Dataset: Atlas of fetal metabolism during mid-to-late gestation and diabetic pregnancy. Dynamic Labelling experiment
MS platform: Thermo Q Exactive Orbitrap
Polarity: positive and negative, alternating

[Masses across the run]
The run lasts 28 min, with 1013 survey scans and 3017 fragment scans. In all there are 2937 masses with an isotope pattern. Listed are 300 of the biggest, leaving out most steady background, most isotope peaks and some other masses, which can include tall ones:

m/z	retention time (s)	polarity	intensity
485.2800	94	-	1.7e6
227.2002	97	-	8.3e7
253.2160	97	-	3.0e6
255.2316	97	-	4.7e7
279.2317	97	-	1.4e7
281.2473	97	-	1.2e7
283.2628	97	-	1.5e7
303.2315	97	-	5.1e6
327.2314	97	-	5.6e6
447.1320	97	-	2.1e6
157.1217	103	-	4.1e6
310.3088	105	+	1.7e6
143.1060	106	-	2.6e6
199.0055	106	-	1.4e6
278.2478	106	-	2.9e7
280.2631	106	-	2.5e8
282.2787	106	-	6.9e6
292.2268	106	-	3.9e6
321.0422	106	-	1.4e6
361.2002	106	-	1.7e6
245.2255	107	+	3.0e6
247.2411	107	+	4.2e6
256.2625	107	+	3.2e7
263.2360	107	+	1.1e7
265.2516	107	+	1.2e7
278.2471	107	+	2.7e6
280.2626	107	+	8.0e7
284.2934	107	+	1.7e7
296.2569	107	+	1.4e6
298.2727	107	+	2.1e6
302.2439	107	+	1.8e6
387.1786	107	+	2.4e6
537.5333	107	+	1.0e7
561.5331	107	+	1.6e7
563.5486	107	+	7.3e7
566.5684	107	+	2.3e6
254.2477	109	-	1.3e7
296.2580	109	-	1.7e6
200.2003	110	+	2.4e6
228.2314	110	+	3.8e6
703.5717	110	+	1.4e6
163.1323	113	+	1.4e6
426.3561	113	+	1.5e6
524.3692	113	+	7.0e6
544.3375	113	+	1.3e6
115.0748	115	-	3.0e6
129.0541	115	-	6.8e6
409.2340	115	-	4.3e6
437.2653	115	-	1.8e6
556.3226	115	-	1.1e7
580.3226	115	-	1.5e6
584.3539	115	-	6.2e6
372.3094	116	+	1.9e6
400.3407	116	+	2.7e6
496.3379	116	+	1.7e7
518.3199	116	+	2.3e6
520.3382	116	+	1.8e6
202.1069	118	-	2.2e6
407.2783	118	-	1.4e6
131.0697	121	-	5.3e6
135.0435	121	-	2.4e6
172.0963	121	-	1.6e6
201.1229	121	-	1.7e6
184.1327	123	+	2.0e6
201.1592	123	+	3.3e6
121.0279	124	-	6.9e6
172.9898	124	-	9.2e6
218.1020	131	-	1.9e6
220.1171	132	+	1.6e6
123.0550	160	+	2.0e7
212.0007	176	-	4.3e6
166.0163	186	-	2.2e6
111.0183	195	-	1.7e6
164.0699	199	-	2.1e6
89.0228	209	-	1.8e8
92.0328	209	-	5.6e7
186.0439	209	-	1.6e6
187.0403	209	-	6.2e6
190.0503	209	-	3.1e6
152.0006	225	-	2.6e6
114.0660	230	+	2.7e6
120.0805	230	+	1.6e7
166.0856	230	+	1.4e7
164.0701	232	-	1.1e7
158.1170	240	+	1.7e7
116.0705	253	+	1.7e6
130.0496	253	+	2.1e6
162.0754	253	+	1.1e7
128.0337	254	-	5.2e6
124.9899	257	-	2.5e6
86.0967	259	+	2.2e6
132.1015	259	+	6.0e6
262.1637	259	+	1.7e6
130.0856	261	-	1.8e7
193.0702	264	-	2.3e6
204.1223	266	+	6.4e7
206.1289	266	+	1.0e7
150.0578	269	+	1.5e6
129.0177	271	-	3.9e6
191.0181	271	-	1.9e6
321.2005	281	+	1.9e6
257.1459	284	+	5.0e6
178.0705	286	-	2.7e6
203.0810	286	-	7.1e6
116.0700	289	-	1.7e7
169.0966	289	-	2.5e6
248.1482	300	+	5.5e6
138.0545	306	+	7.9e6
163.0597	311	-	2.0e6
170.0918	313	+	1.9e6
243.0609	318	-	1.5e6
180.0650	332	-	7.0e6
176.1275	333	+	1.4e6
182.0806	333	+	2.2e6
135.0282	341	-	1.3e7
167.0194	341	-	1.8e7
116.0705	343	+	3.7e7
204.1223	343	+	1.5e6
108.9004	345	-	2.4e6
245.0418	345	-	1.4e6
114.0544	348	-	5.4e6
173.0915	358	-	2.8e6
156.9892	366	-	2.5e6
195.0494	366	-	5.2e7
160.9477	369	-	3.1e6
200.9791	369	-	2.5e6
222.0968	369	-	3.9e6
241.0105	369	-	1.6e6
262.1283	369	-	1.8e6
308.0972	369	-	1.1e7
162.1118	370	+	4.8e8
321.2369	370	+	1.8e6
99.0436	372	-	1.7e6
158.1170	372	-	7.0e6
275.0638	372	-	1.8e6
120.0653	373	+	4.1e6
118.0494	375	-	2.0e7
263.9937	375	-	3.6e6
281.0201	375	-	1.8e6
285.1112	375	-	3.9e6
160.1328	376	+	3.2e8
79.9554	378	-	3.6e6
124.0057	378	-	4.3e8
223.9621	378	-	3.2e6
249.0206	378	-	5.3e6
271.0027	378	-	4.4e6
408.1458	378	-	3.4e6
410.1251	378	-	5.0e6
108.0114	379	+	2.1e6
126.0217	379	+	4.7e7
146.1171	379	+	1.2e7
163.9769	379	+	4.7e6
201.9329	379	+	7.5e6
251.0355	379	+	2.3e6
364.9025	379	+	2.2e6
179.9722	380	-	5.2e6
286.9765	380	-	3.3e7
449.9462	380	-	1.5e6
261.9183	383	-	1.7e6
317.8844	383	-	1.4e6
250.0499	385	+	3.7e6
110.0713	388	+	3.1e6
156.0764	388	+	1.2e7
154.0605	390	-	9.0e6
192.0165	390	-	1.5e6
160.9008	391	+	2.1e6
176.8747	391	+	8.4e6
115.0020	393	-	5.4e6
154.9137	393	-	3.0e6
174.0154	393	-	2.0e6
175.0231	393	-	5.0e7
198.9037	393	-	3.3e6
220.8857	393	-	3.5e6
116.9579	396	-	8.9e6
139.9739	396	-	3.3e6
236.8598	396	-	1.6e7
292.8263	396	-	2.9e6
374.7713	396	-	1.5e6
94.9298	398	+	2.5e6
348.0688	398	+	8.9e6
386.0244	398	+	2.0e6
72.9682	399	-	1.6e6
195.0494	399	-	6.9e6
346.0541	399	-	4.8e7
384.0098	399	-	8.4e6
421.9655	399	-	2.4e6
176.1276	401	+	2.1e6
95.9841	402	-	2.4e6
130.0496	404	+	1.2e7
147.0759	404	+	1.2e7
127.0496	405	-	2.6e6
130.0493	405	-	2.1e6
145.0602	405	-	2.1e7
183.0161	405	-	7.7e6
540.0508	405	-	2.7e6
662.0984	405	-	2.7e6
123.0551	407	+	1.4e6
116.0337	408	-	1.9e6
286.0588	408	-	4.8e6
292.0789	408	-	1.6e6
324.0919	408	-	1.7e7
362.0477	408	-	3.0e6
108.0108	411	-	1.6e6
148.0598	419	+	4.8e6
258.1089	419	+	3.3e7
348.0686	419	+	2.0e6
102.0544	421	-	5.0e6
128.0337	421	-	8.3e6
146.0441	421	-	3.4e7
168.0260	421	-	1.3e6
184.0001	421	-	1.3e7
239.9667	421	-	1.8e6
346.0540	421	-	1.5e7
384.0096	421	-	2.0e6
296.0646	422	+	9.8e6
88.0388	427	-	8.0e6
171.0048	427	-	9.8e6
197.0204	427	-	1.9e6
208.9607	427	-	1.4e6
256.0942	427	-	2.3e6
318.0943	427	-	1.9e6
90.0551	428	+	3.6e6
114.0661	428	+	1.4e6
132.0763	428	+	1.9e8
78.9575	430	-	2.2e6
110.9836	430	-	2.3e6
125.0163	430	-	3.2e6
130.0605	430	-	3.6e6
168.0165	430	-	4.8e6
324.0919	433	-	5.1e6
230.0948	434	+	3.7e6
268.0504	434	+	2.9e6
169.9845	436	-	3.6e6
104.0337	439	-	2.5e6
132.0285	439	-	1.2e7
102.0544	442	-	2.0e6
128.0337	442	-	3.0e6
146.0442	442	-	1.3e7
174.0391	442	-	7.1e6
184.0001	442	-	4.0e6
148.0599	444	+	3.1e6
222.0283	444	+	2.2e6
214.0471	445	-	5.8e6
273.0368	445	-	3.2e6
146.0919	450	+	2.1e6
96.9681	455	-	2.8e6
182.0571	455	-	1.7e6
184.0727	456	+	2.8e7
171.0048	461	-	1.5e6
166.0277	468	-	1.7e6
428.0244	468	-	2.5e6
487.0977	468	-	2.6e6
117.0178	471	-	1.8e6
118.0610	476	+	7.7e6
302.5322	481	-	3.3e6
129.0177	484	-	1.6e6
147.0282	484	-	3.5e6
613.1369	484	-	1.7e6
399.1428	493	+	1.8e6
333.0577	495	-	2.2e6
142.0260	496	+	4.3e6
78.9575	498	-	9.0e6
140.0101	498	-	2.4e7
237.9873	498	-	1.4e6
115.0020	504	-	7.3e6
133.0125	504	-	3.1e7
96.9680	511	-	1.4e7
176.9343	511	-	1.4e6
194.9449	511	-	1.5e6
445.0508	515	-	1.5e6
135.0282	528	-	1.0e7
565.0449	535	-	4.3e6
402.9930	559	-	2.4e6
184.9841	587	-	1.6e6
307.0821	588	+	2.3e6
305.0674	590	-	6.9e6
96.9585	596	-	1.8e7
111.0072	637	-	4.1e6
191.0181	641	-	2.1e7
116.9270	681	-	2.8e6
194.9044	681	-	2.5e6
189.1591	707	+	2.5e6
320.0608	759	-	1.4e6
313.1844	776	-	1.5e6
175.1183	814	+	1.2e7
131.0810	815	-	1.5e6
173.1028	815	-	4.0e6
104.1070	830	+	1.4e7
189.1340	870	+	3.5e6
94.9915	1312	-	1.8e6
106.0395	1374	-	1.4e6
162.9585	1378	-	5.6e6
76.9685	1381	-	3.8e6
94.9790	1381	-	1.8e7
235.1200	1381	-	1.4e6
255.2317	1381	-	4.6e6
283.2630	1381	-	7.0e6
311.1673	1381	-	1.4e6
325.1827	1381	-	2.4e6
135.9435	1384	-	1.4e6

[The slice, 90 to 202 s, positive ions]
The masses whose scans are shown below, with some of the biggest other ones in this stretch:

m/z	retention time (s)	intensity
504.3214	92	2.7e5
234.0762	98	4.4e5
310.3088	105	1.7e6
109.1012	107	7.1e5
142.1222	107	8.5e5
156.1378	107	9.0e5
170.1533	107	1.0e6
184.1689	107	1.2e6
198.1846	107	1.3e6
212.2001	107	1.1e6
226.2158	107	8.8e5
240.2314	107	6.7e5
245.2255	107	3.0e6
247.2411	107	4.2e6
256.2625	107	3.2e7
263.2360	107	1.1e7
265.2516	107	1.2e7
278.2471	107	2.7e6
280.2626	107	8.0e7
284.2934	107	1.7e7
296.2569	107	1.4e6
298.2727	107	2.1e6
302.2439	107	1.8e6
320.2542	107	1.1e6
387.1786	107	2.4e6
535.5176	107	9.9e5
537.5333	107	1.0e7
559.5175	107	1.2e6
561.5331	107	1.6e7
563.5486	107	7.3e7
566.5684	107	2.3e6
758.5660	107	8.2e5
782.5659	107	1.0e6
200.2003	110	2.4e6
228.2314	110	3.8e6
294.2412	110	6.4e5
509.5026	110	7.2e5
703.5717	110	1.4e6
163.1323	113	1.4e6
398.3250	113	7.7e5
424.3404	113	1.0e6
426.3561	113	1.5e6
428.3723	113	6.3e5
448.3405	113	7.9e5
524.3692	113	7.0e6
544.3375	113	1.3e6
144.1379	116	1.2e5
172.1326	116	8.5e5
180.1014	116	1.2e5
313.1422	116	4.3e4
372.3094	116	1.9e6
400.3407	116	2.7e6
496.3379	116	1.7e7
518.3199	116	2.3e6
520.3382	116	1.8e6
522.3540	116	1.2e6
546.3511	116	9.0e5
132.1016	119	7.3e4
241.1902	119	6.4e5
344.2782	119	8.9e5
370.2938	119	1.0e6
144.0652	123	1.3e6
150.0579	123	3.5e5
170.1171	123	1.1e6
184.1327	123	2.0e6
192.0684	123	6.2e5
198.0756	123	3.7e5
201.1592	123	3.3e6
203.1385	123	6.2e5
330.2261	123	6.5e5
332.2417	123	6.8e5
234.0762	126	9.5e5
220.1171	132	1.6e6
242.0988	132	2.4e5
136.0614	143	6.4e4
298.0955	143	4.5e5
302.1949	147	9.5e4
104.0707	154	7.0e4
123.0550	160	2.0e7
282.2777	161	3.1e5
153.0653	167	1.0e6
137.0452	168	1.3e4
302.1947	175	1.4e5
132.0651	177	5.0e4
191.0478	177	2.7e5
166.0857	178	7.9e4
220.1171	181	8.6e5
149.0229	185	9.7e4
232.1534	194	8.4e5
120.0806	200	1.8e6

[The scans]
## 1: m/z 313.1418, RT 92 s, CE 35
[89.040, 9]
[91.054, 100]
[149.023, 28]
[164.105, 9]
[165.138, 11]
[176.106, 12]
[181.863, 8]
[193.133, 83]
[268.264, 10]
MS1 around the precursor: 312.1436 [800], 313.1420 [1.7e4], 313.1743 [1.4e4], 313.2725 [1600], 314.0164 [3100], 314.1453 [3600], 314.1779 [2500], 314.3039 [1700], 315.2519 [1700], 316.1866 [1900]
Likely Benzyl butyl phthalate, CCCCOC(=O)c1ccccc1C(=O)OCc1ccccc1 or a close isomer (C19H20O4, [M+H]+). (p = 0.86).
Chance of each structure for C19H20O4 [M+H]+: Benzyl butyl phthalate, CCCCOC(=O)c1ccccc1C(=O)OCc1ccccc1 0.36; 1-O-benzyl 2-O-(2-methylpropyl) benzene-1,2-dicarboxylate, CC(C)COC(=O)c1ccccc1C(=O)OCc1ccccc1 0.03; not listed 0.61
Peak formulas, by exact mass: 91.054 C7H7+; 149.023 C8H5O3+ (C11H16O lost)

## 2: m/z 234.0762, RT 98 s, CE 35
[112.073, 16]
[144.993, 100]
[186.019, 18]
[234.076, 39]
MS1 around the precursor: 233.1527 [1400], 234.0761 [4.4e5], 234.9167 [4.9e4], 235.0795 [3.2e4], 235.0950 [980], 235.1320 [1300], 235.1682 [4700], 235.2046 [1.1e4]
[M+Na]+ of C7H17NO4S; best candidate, uncertain: C[N+](C)(CCO)CCCS(=O)(=O)[O-]. (p = 0.53). Likely class: Organic sulfonic acids and derivatives.
Chance of each structure for C7H17NO4S [M+Na]+: C[N+](C)(CCO)CCCS(=O)(=O)[O-] 0.53; not listed 0.47
Peak formulas, by exact mass: 112.073 C4H11NNaO+ (C3H6O3S lost); 144.993 C3H6NaO3S+ (C4H11NO lost); 234.076 precursor

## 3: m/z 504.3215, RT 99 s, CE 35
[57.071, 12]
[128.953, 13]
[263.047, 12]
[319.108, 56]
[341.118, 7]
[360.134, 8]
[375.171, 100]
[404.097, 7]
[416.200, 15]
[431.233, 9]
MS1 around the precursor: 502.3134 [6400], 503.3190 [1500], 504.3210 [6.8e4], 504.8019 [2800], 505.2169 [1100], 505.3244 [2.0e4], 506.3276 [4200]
Ion formula probably C29H47NO4P+. This ion alone may not settle the call. (p = 0.72).
Peak formulas, by exact mass: 57.071 C4H9+; 263.047 C13H12O4P+; 319.108 C17H20O4P+ (C12H27N lost); 375.171 C21H28O4P+ (C8H19N lost); 431.233 C25H36O4P+ (C4H11N lost)

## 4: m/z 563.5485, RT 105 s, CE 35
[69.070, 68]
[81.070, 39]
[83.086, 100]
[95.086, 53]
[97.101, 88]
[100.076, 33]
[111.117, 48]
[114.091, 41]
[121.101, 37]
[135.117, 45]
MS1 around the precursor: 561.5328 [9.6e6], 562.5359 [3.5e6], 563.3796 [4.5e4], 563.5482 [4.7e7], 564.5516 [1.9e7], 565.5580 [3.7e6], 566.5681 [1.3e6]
Composition C36H71N2O2+; not identified further. This scan alone may not settle the call. (p = 0.98).
Peak formulas, by exact mass: 69.070 C5H9+; 81.070 C6H9+; 83.086 C6H11+; 95.086 C7H11+; 97.101 C7H13+; 100.076 C5H10NO+; 111.117 C8H15+; 114.091 C6H12NO+; 121.101 C9H13+; 135.117 C10H15+

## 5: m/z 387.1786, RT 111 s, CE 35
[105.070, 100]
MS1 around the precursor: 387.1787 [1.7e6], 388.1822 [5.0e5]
[M+H]+ of C22H26O6; best candidate, uncertain: Cc1ccc(C2OC3COC(c4ccc(C)cc4)OC3C(C(O)CO)O2)cc1. (p = 0.51).
Chance of each structure for C22H26O6 [M+H]+: Cc1ccc(C2OC3COC(c4ccc(C)cc4)OC3C(C(O)CO)O2)cc1 0.51; Cc1ccc(C2OCC(C3OC(c4ccc(C)cc4)OC3C(O)CO)O2)cc1 0.05; Cc1ccc(C2OCC(C(O)C(O)C3COC(c4ccc(C)cc4)O3)O2)cc1 0.04; not listed 0.40
Peak formulas, by exact mass: 105.070 C8H9+

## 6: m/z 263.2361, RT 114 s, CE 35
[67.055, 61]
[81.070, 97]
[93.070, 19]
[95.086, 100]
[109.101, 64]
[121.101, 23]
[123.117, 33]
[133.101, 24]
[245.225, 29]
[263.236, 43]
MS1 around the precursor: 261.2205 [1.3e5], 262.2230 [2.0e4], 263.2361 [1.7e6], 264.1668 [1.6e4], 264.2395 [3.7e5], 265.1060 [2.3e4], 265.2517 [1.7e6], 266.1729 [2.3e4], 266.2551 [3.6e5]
Composition C18H31O+; not identified further. (p = 1.00).
Peak formulas, by exact mass: 67.055 C5H7+ (C13H24O lost); 81.070 C6H9+ (C12H22O lost); 93.070 C7H9+ (C11H22O lost); 95.086 C7H11+ (C11H20O lost); 109.101 C8H13+ (C10H18O lost); 121.101 C9H13+ (C9H18O lost); 123.117 C9H15+ (C9H16O lost); 133.101 C10H13+ (C8H18O lost); 245.225 C18H29+ (H2O lost); 263.236 precursor

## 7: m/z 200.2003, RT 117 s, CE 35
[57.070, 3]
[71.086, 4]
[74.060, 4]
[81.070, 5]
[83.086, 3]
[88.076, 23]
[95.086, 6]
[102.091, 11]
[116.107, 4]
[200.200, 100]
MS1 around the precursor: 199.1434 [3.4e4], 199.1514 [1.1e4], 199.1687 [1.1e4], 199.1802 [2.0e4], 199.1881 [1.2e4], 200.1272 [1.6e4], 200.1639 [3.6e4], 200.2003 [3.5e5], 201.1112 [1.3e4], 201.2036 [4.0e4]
Likely Dodecanamide, CCCCCCCCCCCC(N)=O or a close isomer (C12H25NO, [M+H]+). (p = 0.79).
Peak formulas, by exact mass: 57.070 C4H9+ (C8H17NO lost); 71.086 C5H11+ (C7H15NO lost); 74.060 C3H8NO+ (C9H18 lost); 81.070 C6H9+; 83.086 C6H11+ (C6H15NO lost); 88.076 C4H10NO+ (C8H16 lost); 95.086 C7H11+; 102.091 C5H12NO+ (C7H14 lost); 116.107 C6H14NO+ (C6H12 lost); 200.200 precursor

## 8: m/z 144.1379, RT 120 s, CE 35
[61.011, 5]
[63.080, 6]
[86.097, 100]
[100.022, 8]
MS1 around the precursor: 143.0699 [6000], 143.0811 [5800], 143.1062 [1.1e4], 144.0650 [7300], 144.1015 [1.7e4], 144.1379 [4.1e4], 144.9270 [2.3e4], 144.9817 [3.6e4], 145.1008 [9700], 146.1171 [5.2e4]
Likely formula C8H17NO ([M+H]+, ion C8H18NO+). (p = 0.78).
Chance of each structure for C8H17NO [M+H]+: 4-(diethylamino)butan-2-one, CCN(CC)CCC(C)=O 0.25; 4-(propylamino)pentan-2-one, CCCNC(C)CC(C)=O 0.04; 4-[methyl(propan-2-yl)amino]butan-2-one, CC(=O)CCN(C)C(C)C 0.03; not listed 0.68
Peak formulas, by exact mass: 86.097 C5H12N+ (C3H6O lost)

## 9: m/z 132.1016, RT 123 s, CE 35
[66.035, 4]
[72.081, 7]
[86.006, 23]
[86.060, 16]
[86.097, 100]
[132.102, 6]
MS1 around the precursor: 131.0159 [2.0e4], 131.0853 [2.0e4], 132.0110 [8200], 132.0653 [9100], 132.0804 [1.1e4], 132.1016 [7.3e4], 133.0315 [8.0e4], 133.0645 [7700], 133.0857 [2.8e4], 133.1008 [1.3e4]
Likely formula C6H13NO2 ([M+H]+, ion C6H14NO2+). (p = 0.85).
Chance of each structure for C6H13NO2 [M+H]+: Leucine, CC(C)CC(N)C(=O)O 0.10; not listed 0.90
Peak formulas, by exact mass: 66.035 C4H4N+; 72.081 C4H10N+ (C2H4O2 lost); 86.060 C4H8NO+ (C2H6O lost); 86.097 C5H12N+ (CH2O2 lost); 132.102 precursor

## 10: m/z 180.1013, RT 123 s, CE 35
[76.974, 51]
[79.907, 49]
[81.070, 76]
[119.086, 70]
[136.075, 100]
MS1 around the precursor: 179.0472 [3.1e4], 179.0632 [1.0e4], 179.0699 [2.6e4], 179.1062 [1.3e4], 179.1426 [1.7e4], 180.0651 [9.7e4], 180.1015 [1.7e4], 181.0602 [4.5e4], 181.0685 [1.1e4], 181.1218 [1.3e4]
Likely formula C10H13NO2 ([M+H]+, ion C10H14NO2+). (p = 0.79) The spectrum may be mixed.
Peak formulas, by exact mass: 81.070 C6H9+ (C4H5NO2 lost); 119.086 C9H11+ (CH3NO2 lost); 136.075 C8H10NO+ (C2H4O lost)

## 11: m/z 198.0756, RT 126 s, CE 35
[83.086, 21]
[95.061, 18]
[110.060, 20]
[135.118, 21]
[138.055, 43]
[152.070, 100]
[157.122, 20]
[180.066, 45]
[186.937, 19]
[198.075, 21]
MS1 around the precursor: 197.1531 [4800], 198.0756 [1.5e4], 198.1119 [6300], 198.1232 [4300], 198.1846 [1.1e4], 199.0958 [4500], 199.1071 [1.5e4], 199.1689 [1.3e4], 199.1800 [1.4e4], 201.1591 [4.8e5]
Composition C9H12NO4+; not identified further. (p = 1.00).
Peak formulas, by exact mass: 83.086 C6H11+ (C3HNO4 lost); 110.060 C6H8NO+ (C3H4O3 lost); 138.055 C7H8NO2+ (C2H4O2 lost); 152.070 C8H10NO2+ (CH2O2 lost); 180.066 C9H10NO3+ (H2O lost); 198.075 precursor

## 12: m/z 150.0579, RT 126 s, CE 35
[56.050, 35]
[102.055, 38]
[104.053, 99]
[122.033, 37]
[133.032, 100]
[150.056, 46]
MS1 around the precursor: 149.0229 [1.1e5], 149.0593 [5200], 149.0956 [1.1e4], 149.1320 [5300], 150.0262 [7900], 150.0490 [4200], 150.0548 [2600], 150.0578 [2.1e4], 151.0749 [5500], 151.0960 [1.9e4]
Likely formula C5H11NO2S ([M+H]+, ion C5H12NO2S+). (p = 0.80).
Chance of each structure for C5H11NO2S [M+H]+: Methionine, CSCCC(N)C(=O)O 0.44; 2-(ethylamino)-2-methylsulfanylacetic acid, CCNC(SC)C(=O)O 0.04; not listed 0.52
Peak formulas, by exact mass: 56.050 C3H6N+ (C2H6O2S lost); 102.055 C4H8NO2+ (CH4S lost); 104.053 C4H10NS+ (CH2O2 lost); 133.032 C5H9O2S+ (NH3 lost)

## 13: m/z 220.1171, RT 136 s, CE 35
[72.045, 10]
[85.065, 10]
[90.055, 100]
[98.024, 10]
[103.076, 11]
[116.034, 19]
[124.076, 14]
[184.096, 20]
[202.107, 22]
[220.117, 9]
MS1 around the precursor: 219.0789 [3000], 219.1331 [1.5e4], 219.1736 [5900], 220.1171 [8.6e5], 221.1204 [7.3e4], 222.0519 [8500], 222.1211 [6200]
pantothenic acid, C9H17NO5, [M+H]+, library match (level 2). SMILES CC(C)(CO)C(O)C(=O)NCCC(=O)O.
Peak formulas, by exact mass: 72.045 C3H6NO+ (C6H12O4 lost); 85.065 C5H9O+ (C4H9NO4 lost); 90.055 C3H8NO2+ (C6H10O3 lost); 98.024 C4H4NO2+; 103.076 C5H11O2+ (*C(O)C(C)(C)CO); 116.034 C4H6NO3+ (*C(=O)NCCC(=O)O); 124.076 C7H10NO+; 184.096 C9H14NO3+ (2 H2O lost); 202.107 C9H16NO4+ (H2O lost); 220.117 precursor

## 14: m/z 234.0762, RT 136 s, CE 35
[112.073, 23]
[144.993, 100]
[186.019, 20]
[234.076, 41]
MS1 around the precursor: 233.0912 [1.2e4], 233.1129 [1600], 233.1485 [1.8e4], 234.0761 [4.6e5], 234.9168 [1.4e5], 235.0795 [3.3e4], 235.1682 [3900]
[M+Na]+ of C7H17NO4S; best candidate, uncertain: C[N+](C)(CCO)CCCS(=O)(=O)[O-]. (p = 0.53).
Chance of each structure for C7H17NO4S [M+Na]+: C[N+](C)(CCO)CCCS(=O)(=O)[O-] 0.53; not listed 0.47
Peak formulas, by exact mass: 112.073 C4H11NNaO+ (C3H6O3S lost); 144.993 C3H6NaO3S+ (C4H11NO lost); 234.076 precursor

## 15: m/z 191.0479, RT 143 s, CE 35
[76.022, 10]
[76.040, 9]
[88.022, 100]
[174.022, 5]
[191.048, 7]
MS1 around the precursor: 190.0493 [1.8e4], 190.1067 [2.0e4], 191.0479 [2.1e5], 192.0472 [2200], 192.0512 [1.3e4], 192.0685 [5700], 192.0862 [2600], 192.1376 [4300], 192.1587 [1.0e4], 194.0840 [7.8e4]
Likely formula C6H10N2O3S ([M+H]+, ion C6H11N2O3S+). (p = 1.00).
Chance of each structure for C6H10N2O3S [M+H]+: 2-[[(4R)-1,3-thiazolidine-4-carbonyl]amino]acetic acid, O=C(O)CNC(=O)C1CSCN1 (in silico) 0.19; not listed 0.81
Peak formulas, by exact mass: 76.022 C2H6NS+ (C4H5NO3 lost); 76.040 C2H6NO2+ (C4H5NOS lost); 88.022 C3H6NS+ (C3H5NO3 lost); 174.022 C6H8NO3S+ (NH3 lost); 191.048 precursor

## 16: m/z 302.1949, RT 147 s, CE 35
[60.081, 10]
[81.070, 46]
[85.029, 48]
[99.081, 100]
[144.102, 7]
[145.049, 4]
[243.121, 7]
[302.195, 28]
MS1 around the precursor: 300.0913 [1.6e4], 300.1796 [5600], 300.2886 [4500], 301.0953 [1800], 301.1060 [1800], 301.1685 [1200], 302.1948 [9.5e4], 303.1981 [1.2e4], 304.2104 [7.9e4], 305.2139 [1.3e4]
Lipid: CAR 8:1;O (C15H27NO5, [M+H]+).
Peak formulas, by exact mass: 60.081 C3H10N+; 81.070 C6H9+; 85.029 C4H5O2+; 99.081 C6H11O+; 144.102 C7H14NO2+ (C8H14O3 lost); 145.049 C6H9O4+ (C9H19NO lost); 243.121 C12H19O5+ (C3H9N lost); 302.195 precursor

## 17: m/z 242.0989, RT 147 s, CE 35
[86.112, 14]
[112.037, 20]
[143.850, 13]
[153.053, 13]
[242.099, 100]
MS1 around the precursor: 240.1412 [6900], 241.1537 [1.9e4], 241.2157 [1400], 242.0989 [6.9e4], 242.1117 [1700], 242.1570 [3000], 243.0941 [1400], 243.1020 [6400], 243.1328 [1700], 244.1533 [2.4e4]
Appears at about the same time as scan 13, and together they fit one molecule, C9H17NO5, as [M+H]+ there and [M+Na]+ here. [M+Na]+ of C9H17NO5; best candidate, uncertain: pantothenic acid, CC(C)(CO)C(O)C(=O)NCCC(=O)O. (p = 0.68).
Chance of each structure for C9H17NO5 [M+Na]+: pantothenic acid, CC(C)(CO)C(O)C(=O)NCCC(=O)O 0.68; not listed 0.32
Peak formulas, by exact mass: 112.037 C3H7NNaO2+ (C6H10O3 lost); 153.053 C6H10NaO3+ (C3H7NO2 lost); 242.099 precursor

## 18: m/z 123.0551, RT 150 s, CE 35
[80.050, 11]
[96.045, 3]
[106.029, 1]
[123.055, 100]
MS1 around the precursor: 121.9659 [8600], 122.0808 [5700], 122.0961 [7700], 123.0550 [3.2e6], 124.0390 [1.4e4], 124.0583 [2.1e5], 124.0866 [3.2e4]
Likely Nicotinamide, NC(=O)c1cccnc1 or a close isomer (C6H6N2O, [M+H]+). (p = 0.76).
Chance of each structure for C6H6N2O [M+H]+: Nicotinamide, NC(=O)c1cccnc1 0.46; not listed 0.54
Peak formulas, by exact mass: 80.050 C5H6N+ (HNCO lost); 96.045 C5H6NO+ (HCN lost); 106.029 C6H4NO+ (NH3 lost); 123.055 precursor

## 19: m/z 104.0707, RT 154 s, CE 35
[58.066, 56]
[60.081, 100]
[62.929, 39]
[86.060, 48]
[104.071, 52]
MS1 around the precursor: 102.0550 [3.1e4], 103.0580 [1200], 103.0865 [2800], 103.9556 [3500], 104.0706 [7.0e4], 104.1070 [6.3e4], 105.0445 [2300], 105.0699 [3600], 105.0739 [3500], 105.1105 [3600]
Composition C4H10NO2+; not identified further. (p = 0.92).
Chance of each structure: gamma-Butyrolactone, O=C1CCCO1 as [M+NH4]+ 0.27; 1-amino-1-hydroxybutan-2-one, CCC(=O)C(N)O as [M+H]+ 0.04; not listed 0.69
Peak formulas, by exact mass: 58.066 C3H8N+ (CH2O2 lost); 60.081 C3H10N+ (CO2 lost); 86.060 C4H8NO+ (H2O lost); 104.071 precursor

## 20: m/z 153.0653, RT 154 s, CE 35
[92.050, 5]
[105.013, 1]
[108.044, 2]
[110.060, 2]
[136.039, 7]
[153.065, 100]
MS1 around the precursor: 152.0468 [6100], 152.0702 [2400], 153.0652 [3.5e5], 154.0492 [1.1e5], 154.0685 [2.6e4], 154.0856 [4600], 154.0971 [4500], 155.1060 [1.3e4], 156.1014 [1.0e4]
Likely formula C7H8N2O2 ([M+H]+, ion C7H9N2O2+). (p = 0.91).
Chance of each structure for C7H8N2O2 [M+H]+: N1-Methyl-4-pyridone-3-carboxamide, Cn1ccc(=O)c(C(N)=O)c1 0.38; N1-Methyl-2-pyridone-5-carboxamide, Cn1cc(C(N)=O)ccc1=O 0.04; not listed 0.58
Peak formulas, by exact mass: 92.050 C6H6N+ (CH3NO2 lost); 108.044 C6H6NO+ (CH3NO lost); 110.060 C6H8NO+ (HNCO lost); 136.039 C7H6NO2+ (NH3 lost); 153.065 precursor

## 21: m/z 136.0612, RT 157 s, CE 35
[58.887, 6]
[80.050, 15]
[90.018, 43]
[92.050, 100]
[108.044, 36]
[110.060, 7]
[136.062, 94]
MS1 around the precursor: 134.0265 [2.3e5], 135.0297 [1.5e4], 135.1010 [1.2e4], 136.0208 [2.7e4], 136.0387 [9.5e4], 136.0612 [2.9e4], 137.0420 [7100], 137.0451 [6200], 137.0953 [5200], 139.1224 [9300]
Composition C5H6N5+; not identified further. This scan alone may not settle the call. The spectrum may be mixed.

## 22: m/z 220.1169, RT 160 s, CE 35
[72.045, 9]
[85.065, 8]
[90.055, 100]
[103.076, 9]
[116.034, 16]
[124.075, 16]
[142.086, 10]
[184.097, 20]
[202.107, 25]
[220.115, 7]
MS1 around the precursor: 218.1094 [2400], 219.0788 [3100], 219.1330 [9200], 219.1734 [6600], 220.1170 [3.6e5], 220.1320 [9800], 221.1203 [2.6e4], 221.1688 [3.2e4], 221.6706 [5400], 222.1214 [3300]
[M+H]+ of pantothenic acid (C9H17NO5); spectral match. CC(C)(CO)C(O)C(=O)NCCC(=O)O.
Peak formulas, by exact mass: 72.045 C3H6NO+ (C6H12O4 lost); 85.065 C5H9O+ (C4H9NO4 lost); 90.055 C3H8NO2+ (C6H10O3 lost); 103.076 C5H11O2+ (*C(O)C(C)(C)CO); 116.034 C4H6NO3+ (*C(=O)NCCC(=O)O); 124.075 C7H10NO+; 142.086 C7H12NO2+ (C2H6O3 lost); 184.097 C9H14NO3+ (2 H2O lost); 202.107 C9H16NO4+ (H2O lost); 220.115 precursor

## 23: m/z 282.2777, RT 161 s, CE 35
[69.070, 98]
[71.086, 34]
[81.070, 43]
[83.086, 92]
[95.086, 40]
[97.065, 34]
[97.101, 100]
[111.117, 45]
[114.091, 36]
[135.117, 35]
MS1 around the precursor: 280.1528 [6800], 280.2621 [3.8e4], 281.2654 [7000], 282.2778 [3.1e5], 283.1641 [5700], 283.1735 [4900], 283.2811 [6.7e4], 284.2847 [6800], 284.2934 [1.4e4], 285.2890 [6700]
Likely formula C18H35NO ([M+H]+, ion C18H36NO+). (p = 0.73). Likely class: Fatty Acyls.
Peak formulas, by exact mass: 69.070 C5H9+; 71.086 C5H11+; 81.070 C6H9+; 83.086 C6H11+ (C12H25NO lost); 95.086 C7H11+ (C11H25NO lost); 97.065 C6H9O+ (C12H27N lost); 97.101 C7H13+ (C11H23NO lost); 111.117 C8H15+ (C10H21NO lost); 114.091 C6H12NO+ (C12H24 lost); 135.117 C10H15+

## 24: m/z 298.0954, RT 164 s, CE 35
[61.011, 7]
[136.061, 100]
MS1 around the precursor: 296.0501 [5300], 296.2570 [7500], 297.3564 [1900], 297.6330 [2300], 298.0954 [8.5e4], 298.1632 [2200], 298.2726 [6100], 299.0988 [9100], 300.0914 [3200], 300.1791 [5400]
Neutral formula C11H15N5O3S ([M+H]+); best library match 5'-methylthioadenosine, SMILES CSCC1OC(n2cnc3c(N)ncnc32)C(O)C1O.
Peak formulas, by exact mass: 61.011 C2H5S+; 136.061 C5H6N5+ protonated adenine

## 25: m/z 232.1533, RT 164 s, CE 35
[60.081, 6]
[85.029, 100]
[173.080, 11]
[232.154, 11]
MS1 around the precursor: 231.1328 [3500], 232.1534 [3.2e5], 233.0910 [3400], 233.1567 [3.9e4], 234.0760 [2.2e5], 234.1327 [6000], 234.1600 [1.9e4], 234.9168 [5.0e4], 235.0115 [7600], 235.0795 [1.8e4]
CAR 4:0, C11H22NO4, [M]+ (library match).
Peak formulas, by exact mass: 60.081 C3H10N+ (C8H12O4 lost); 85.029 C4H5O2+ (C7H17NO2 lost); 173.080 C8H13O4+ (C3H9N lost); 232.154 precursor

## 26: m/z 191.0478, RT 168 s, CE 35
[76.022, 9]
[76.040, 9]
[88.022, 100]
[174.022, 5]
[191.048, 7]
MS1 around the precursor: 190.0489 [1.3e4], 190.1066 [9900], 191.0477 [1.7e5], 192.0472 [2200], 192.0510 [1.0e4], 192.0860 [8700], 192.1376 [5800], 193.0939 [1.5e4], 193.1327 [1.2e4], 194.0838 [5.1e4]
Likely formula C6H10N2O3S ([M+H]+, ion C6H11N2O3S+). (p = 1.00).
Chance of each structure for C6H10N2O3S [M+H]+: 2-[[(4R)-1,3-thiazolidine-4-carbonyl]amino]acetic acid, O=C(O)CNC(=O)C1CSCN1 (in silico) 0.19; not listed 0.81
Peak formulas, by exact mass: 76.022 C2H6NS+ (C4H5NO3 lost); 76.040 C2H6NO2+ (C4H5NOS lost); 88.022 C3H6NS+ (C3H5NO3 lost); 174.022 C6H8NO3S+ (NH3 lost); 191.048 precursor

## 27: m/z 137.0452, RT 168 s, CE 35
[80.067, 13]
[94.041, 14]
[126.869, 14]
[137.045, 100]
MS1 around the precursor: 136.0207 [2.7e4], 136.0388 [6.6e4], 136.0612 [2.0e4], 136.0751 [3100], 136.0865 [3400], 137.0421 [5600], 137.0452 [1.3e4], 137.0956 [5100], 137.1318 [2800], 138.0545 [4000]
Ion formula probably C5H5N4O+. The spectrum may be mixed.

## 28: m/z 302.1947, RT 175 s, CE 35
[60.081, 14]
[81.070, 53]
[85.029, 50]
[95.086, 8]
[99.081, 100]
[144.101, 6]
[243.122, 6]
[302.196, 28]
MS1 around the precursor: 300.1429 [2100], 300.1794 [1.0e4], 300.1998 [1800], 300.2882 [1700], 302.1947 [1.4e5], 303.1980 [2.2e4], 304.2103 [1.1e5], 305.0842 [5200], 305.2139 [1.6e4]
CAR 8:1;O, C15H27NO5, [M+H]+; acylcarnitine by its class-specific fragments.
Peak formulas, by exact mass: 60.081 C3H10N+; 81.070 C6H9+; 85.029 C4H5O2+; 95.086 C7H11+; 99.081 C6H11O+; 144.101 C7H14NO2+ (C8H14O3 lost); 243.122 C12H19O5+ (C3H9N lost); 302.196 precursor

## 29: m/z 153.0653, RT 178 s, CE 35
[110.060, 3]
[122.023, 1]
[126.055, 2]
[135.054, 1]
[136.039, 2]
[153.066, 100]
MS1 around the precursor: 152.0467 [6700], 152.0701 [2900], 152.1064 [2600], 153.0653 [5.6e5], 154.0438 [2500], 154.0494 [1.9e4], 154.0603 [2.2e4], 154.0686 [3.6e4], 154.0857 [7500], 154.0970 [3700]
N1-Methyl-2-pyridone-5-carboxamide, Cn1cc(C(N)=O)ccc1=O; C7H8N2O2, [M+H]+. No standard was run. (p = 0.94). Likely class: Pyridines and derivatives.
Chance of each structure for C7H8N2O2 [M+H]+: N1-Methyl-2-pyridone-5-carboxamide, Cn1cc(C(N)=O)ccc1=O 0.94; not listed 0.06
Peak formulas, by exact mass: 110.060 C6H8NO+ (HNCO lost); 122.023 C6H4NO2+ (CH5N lost); 126.055 C6H8NO2+ (HCN lost); 136.039 C7H6NO2+ (NH3 lost); 153.066 precursor

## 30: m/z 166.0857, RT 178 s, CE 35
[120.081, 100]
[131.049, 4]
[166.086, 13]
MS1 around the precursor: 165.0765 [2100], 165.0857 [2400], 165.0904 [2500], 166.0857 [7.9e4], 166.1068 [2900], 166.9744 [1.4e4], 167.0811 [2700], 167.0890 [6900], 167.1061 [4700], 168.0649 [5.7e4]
Phenylalanine, NC(Cc1ccccc1)C(=O)O; C9H11NO2, [M+H]+. No standard was run. (p = 0.94).
Chance of each structure for C9H11NO2 [M+H]+: Phenylalanine, NC(Cc1ccccc1)C(=O)O 0.94; not listed 0.06
Peak formulas, by exact mass: 120.081 C8H10N+ phenylalanine immonium; 131.049 C9H7O+ (H2O + NH3 lost); 166.086 precursor

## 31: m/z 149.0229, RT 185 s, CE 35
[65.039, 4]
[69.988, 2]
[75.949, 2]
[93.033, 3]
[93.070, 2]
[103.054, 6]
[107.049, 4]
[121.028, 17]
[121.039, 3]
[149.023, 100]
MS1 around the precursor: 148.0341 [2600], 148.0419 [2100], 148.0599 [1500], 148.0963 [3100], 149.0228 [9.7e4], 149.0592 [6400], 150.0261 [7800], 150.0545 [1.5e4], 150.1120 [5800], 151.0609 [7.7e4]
Composition C8H5O3+; not identified further. (p = 1.00).
Peak formulas, by exact mass: 65.039 C5H5+ (C3O3 lost); 93.033 C6H5O+ (C2O2 lost); 121.028 C7H5O2+ (CO lost); 149.023 precursor

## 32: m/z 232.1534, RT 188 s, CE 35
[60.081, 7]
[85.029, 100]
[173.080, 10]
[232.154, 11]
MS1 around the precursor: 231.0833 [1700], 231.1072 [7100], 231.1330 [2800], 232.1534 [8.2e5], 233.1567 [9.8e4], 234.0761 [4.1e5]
Lipid CAR 4:0 (C11H22NO4, [M]+), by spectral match. The spectrum gives chain length, not branching or attachment site.
Peak formulas, by exact mass: 60.081 C3H10N+ (C8H12O4 lost); 85.029 C4H5O2+ (C7H17NO2 lost); 173.080 C8H13O4+ (C3H9N lost); 232.154 precursor

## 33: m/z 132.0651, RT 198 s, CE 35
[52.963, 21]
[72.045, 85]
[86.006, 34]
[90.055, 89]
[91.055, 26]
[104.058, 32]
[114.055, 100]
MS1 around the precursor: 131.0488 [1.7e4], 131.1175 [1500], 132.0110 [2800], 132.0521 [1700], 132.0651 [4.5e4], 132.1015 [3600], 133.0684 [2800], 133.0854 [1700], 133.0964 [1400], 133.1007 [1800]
Likely formula C5H9NO3 ([M+H]+, ion C5H10NO3+). (p = 0.95).
Chance of each structure for C5H9NO3 [M+H]+: N-Acetyl-beta-alanine, CC(=O)NCCC(=O)O 0.47; N-acetylalanine, CC(=O)NC(C)C(=O)O 0.05; not listed 0.48
Peak formulas, by exact mass: 72.045 C3H6NO+ (C2H4O2 lost); 90.055 C3H8NO2+ (C2H2O lost); 114.055 C5H8NO2+ (H2O lost)

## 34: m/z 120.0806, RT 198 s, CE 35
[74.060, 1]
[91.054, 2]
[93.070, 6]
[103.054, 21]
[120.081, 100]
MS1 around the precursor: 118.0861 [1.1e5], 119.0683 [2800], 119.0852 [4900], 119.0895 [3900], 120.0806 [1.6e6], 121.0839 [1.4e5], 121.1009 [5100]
Composition C8H10N+; not identified further. Possibly formed in the source. (p = 1.00).
Peak formulas, by exact mass: 91.054 C7H7+ (CH3N lost); 93.070 C7H9+ (HCN lost); 103.054 C8H7+ (NH3 lost); 120.081 precursor

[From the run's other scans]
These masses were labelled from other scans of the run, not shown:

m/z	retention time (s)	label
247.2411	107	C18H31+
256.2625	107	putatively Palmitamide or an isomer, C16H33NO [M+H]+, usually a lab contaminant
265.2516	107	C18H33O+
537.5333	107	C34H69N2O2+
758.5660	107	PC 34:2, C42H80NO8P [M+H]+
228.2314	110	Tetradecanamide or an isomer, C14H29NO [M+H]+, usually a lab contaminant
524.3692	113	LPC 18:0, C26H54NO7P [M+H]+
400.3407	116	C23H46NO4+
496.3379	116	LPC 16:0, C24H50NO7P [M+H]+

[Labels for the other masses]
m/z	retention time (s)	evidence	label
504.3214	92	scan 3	tentatively C29H47NO4P+
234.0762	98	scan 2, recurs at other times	tentatively C[N+](C)(CCO)CCCS(=O)(=O)[O-], C7H17NO4S [M+Na]+, usually a lab contaminant (perhaps background, or a peak's tail)
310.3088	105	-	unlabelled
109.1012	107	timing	probably an in-source fragment of the molecule that gives 263.2360 (C18H30O)
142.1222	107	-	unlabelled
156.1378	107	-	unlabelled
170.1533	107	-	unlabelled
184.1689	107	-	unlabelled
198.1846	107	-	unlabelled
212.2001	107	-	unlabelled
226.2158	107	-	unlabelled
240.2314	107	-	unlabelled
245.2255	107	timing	probably [M+H-H2O]+ of the molecule that gives 263.2360 (C18H30O)
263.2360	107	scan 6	C18H31O+, which with 280.2626, 245.2255 and 109.1012 fits [M+H]+ of C18H30O
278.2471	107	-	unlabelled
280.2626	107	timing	probably [M+NH4]+ of the molecule that gives 263.2360 (C18H30O)
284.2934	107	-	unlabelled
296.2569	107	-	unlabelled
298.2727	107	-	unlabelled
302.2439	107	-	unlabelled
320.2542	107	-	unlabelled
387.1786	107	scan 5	tentatively Cc1ccc(C2OC3COC(c4ccc(C)cc4)OC3C(C(O)CO)O2)cc1, C22H26O6 [M+H]+
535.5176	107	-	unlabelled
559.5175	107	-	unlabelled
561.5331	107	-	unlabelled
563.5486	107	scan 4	probably C36H71N2O2+
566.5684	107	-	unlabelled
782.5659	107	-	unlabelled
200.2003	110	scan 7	likely Dodecanamide or an isomer, C12H25NO [M+H]+, usually a lab contaminant
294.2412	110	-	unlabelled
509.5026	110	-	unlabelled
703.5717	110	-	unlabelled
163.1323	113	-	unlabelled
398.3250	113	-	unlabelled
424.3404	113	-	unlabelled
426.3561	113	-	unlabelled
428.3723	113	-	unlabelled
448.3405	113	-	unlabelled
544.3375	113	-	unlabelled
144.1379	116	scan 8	probably C8H17NO [M+H]+
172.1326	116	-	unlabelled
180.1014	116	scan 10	probably C10H13NO2 [M+H]+ (the spectrum may be mixed)
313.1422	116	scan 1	likely Benzyl butyl phthalate or an isomer, C19H20O4 [M+H]+, usually a lab contaminant
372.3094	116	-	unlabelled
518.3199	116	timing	probably [M+Na]+ of the molecule that gives 496.3379 (LPC 16:0)
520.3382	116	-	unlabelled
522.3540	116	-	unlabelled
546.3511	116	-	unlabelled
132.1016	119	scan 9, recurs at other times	probably C6H13NO2 [M+H]+ (perhaps background, or a peak's tail)
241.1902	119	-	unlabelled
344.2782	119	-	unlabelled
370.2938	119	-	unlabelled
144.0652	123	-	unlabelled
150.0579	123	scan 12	probably C5H11NO2S [M+H]+
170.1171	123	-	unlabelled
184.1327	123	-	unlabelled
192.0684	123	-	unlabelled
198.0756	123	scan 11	C9H12NO4+
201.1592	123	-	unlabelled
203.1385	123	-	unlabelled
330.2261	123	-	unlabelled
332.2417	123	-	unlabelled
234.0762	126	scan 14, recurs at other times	tentatively C[N+](C)(CCO)CCCS(=O)(=O)[O-], C7H17NO4S [M+Na]+, usually a lab contaminant (perhaps background, or a peak's tail)
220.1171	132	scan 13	putatively pantothenic acid, C9H17NO5 [M+H]+
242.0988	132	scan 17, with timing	probably [M+Na]+ of the molecule that gives 220.1171 (putatively pantothenic acid)
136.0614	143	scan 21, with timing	C5H6N5+, probably an in-source fragment of the molecule that gives 298.0955 (putatively 5'-methylthioadenosine)
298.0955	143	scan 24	putatively 5'-methylthioadenosine, C11H15N5O3S [M+H]+
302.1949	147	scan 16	CAR 8:1;O, C15H27NO5 [M+H]+
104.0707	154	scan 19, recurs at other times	C4H10NO2+ (perhaps background, or a peak's tail)
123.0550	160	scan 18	likely Nicotinamide or an isomer, C6H6N2O [M+H]+
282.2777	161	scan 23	probably C18H35NO [M+H]+
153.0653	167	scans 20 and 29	N1-Methyl-2-pyridone-5-carboxamide, C7H8N2O2 [M+H]+
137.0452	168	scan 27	tentatively C5H5N4O+ (the spectrum may be mixed)
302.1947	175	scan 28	CAR 8:1;O, C15H27NO5 [M+H]+
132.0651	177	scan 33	probably C5H9NO3 [M+H]+
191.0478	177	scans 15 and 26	probably C6H10N2O3S [M+H]+
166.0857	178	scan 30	Phenylalanine, C9H11NO2 [M+H]+
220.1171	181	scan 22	putatively pantothenic acid, C9H17NO5 [M+H]+
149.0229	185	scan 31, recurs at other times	C8H5O3+ (perhaps background, or a peak's tail)
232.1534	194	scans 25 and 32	putatively CAR 4:0, C11H22NO4 [M]+
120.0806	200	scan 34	C8H10N+

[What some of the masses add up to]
- At 107 s, 4 masses probably come from one molecule, C18H30O: 263.2360 [M+H]+, 280.2626 [M+NH4]+, 245.2255 [M+H-H2O]+ and 109.1012 fragment.
- At 116 s, 2 masses probably come from one molecule, LPC 16:0 (C24H50NO7P): 496.3379 [M+H]+ and 518.3199 [M+Na]+.
- At 132 s, 2 masses probably come from one molecule, putatively pantothenic acid (C9H17NO5): 220.1171 [M+H]+ and 242.0988 [M+Na]+.
- At 143 s, 2 masses probably come from one molecule, putatively 5'-methylthioadenosine (C11H15N5O3S): 298.0955 [M+H]+ and 136.0614 fragment.